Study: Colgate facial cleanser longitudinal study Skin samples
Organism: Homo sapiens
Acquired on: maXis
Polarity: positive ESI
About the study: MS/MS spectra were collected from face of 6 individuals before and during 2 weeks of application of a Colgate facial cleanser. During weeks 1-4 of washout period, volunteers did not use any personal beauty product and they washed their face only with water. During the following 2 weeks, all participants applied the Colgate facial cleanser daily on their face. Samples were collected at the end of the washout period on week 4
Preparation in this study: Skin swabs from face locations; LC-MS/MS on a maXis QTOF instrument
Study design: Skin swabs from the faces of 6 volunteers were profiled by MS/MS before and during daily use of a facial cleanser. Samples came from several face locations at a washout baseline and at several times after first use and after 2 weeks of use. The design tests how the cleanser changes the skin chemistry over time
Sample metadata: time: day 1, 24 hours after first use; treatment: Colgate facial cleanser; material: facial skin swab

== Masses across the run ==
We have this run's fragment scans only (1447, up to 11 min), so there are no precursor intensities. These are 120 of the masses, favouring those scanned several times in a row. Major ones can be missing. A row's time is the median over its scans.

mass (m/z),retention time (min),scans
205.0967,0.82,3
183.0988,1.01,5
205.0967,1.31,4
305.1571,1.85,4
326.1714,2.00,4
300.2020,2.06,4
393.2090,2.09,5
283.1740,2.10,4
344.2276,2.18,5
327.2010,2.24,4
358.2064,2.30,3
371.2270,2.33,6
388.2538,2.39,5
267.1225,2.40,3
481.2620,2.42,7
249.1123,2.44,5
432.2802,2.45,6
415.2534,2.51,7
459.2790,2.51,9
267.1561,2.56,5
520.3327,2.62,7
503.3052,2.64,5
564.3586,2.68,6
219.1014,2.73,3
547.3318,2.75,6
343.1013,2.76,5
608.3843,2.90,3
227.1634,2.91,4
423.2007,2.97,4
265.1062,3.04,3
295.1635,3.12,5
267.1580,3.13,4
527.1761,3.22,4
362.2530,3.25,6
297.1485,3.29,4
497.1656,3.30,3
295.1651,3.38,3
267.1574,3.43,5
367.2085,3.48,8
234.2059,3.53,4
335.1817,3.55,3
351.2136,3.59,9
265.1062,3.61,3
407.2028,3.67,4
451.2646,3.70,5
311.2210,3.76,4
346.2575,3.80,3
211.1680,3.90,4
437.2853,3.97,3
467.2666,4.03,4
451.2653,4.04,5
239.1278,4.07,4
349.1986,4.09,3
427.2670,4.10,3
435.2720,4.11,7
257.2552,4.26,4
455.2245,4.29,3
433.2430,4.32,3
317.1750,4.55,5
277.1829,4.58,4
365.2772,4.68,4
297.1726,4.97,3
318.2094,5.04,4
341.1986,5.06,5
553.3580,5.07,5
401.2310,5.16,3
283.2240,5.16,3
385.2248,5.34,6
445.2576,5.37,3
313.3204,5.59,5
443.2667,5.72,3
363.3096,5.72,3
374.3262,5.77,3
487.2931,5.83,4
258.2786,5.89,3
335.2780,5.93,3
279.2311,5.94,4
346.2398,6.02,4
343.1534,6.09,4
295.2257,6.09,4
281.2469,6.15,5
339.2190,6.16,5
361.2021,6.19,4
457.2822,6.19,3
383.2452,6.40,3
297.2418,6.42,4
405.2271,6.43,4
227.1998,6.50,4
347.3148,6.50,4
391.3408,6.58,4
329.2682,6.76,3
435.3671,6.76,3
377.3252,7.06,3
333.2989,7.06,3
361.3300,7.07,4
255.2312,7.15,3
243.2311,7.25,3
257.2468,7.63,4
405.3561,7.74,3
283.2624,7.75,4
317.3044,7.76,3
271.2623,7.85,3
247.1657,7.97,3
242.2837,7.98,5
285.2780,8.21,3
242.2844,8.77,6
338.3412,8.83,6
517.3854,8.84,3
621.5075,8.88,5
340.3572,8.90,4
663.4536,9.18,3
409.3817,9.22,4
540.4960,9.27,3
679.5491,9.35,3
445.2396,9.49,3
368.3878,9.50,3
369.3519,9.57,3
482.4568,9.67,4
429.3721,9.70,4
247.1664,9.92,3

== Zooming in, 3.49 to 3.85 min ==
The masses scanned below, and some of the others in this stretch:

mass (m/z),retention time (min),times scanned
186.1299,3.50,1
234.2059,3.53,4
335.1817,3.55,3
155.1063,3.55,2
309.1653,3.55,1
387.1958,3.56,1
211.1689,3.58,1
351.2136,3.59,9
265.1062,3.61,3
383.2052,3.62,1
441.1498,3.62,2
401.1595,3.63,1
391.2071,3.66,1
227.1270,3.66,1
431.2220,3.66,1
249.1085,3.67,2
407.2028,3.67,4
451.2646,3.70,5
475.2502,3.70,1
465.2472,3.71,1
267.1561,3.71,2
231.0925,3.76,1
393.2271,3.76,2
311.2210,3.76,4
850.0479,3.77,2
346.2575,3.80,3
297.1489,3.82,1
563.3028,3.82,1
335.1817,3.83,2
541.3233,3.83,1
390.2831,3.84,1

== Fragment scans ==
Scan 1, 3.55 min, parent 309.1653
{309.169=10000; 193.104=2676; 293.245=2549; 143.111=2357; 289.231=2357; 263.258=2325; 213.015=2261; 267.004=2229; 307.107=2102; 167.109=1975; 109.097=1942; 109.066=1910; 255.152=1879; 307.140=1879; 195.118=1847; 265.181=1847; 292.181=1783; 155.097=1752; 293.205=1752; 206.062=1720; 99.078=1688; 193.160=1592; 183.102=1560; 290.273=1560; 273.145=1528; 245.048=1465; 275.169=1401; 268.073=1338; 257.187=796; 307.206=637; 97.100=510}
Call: Losses from the precursor: 2 H2O to 273.145. Low-mass fragments fit 109.066 C7H9O+, 97.100 C7H13+. No confident formula. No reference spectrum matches.

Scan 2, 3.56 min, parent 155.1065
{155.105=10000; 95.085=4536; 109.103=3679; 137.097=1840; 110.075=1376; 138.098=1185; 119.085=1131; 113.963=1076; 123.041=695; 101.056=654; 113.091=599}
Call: Ion formula C9H15O2+; adduct and structure open. A better scan would help confirm this.

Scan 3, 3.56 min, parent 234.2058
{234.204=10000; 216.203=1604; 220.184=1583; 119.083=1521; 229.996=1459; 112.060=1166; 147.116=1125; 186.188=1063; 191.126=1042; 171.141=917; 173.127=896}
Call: Best ion formula, uncertain: C12H28NO3+. A better scan would help confirm this.

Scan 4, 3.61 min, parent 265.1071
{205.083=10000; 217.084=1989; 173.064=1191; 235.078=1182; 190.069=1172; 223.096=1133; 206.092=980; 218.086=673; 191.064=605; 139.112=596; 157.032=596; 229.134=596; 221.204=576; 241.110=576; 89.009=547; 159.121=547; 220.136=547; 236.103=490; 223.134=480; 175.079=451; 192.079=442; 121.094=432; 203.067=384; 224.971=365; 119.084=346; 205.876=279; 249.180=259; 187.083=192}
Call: Ion formula C14H17O5+; adduct and structure open. A better scan would help confirm this. Much of the strong signal is not assigned to this ion.

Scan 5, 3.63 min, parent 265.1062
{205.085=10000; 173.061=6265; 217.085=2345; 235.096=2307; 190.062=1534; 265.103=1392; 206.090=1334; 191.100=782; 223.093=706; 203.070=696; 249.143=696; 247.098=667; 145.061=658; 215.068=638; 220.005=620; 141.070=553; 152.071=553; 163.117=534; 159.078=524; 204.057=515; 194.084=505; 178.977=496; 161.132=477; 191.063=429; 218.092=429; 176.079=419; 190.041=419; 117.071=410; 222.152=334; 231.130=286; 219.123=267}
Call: Ion formula C14H17O5+; adduct and structure open. Estimated probability 0.99.
Annotated peaks:
117.071 C9H9+ (C5H8O5 lost)
141.070 C11H9+ (C3H8O5 lost)
173.061 C11H9O2+ (C3H8O3 lost)
203.070 C12H11O3+ (C2H6O2 lost)
205.085 C12H13O3+ (C2H4O2 lost)
215.068 C13H11O3+
217.085 C13H13O3+ (CH4O2 lost)
235.096 C13H15O4+ (CH2O lost)
247.098 C14H15O4+ (H2O lost)

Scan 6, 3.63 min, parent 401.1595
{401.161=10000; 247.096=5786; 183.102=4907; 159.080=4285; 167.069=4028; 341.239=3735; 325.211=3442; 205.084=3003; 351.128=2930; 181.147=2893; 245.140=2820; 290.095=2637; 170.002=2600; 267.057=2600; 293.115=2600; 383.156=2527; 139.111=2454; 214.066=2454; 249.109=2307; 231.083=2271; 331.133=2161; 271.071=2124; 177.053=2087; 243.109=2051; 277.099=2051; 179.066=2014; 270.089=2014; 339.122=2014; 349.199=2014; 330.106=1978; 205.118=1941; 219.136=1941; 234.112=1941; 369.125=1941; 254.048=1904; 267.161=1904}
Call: Best ion formula, uncertain: C22H25O7+.

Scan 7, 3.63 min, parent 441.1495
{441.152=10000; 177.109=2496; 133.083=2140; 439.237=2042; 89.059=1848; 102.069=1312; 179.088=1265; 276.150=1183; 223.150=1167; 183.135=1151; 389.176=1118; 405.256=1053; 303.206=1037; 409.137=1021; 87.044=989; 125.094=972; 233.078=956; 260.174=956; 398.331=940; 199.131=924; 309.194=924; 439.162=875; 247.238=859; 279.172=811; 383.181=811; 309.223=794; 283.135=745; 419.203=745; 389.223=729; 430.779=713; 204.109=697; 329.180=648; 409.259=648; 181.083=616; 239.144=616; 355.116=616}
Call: Best ion formula, uncertain: C22H26NaO8+. A better scan would help confirm this.

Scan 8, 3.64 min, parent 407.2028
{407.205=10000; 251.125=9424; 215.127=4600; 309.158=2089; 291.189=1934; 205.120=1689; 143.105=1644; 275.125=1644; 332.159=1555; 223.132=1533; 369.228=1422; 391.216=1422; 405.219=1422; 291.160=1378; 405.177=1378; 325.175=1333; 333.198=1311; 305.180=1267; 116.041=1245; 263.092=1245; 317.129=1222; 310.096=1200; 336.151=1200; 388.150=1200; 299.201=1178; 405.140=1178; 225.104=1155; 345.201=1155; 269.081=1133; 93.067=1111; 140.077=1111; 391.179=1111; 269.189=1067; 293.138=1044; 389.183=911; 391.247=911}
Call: Best ion formula, uncertain: C22H31O7+. A better scan would help confirm this. Much of the strong signal is not assigned to this ion.

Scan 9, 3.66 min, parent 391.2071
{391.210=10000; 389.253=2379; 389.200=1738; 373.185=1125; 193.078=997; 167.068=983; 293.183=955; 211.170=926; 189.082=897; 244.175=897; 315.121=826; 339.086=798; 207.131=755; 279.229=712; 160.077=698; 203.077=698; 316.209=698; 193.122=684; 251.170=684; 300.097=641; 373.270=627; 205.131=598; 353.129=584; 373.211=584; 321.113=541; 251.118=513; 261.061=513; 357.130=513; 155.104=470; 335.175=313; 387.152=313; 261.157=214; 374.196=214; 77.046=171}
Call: Best ion formula, uncertain: C20H32NaO6+. A better scan would help confirm this.

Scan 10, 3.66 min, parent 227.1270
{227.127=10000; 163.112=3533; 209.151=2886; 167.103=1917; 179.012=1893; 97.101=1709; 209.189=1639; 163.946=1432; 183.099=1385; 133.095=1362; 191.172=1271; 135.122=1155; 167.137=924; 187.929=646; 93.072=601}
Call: Best ion formula, uncertain: C12H19O4+.

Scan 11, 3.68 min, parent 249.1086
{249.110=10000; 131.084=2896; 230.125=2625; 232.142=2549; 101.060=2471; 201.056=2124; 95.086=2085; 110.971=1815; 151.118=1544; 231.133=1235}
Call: Best ion formula, uncertain: C12H18NaO4+. A better scan would help confirm this.

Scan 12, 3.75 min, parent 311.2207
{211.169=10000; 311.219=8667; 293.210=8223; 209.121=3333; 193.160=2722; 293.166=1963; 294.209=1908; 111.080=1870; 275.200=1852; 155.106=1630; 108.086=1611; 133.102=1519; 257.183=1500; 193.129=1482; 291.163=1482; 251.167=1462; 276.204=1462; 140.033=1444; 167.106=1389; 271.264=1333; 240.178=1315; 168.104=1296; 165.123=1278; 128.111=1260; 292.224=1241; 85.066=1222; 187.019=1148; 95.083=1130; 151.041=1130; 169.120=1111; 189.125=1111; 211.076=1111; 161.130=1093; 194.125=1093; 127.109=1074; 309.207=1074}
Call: Ion formula C18H31O4+; adduct and structure open.

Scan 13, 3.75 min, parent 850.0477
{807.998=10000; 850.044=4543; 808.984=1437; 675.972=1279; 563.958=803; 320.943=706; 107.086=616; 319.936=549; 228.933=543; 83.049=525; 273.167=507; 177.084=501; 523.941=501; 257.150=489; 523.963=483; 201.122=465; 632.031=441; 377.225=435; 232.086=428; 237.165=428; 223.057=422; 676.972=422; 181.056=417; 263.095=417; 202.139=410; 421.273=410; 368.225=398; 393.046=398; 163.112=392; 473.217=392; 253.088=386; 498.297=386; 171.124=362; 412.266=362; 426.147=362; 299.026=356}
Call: Losses from the precursor: C3H6 to 807.998. Low-mass fragments fit 107.086 C8H11+. No confident formula. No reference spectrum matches.

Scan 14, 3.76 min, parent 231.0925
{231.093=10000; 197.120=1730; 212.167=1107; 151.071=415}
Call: Best ion formula, uncertain: C13H15N2S+. A better scan would help confirm this.

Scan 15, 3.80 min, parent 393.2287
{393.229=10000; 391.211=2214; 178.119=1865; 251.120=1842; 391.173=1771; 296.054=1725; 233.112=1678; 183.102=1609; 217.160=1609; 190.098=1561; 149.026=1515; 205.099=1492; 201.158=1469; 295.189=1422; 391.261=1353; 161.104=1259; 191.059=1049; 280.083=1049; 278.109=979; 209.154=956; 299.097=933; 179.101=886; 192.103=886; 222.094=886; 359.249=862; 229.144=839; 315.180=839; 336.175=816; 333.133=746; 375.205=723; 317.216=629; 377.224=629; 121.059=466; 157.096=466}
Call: Best ion formula, uncertain: C22H33O6+. A better scan would help confirm this.

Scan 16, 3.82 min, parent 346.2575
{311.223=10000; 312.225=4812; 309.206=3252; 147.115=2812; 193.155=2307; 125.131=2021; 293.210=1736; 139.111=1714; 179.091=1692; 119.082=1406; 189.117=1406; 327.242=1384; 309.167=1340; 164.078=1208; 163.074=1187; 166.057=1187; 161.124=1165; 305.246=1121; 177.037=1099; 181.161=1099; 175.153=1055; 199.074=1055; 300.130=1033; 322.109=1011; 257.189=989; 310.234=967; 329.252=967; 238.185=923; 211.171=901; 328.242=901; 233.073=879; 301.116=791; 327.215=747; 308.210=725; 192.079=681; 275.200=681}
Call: Best ion formula, uncertain: C18H36NO5+. Much of the strong signal is not assigned to this ion.

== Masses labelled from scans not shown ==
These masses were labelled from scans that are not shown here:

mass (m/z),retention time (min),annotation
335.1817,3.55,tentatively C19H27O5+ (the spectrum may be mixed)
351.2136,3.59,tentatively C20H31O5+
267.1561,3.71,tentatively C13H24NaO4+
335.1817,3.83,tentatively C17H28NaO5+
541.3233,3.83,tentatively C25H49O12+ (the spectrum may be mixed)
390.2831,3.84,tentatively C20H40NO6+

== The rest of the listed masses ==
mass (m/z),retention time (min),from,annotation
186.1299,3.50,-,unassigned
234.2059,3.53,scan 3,tentatively C12H28NO3+
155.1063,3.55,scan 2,probably C9H15O2+
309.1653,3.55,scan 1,unassigned
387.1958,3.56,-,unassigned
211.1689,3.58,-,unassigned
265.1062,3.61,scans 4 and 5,probably C14H17O5+ (the spectrum may be mixed)
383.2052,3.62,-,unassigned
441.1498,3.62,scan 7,tentatively C22H26NaO8+
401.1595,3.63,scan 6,tentatively C22H25O7+
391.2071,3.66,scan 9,tentatively C20H32NaO6+
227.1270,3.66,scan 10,tentatively C12H19O4+
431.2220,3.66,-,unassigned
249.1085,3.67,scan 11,tentatively C12H18NaO4+
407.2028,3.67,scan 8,tentatively C22H31O7+ (the spectrum may be mixed)
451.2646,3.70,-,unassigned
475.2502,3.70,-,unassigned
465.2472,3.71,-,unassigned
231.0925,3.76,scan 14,tentatively C13H15N2S+
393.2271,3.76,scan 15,tentatively C22H33O6+
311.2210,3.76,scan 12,probably C18H31O4+
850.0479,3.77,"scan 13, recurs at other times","unassigned (perhaps background, or a peak's tail)"
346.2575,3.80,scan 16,tentatively C18H36NO5+ (the spectrum may be mixed)
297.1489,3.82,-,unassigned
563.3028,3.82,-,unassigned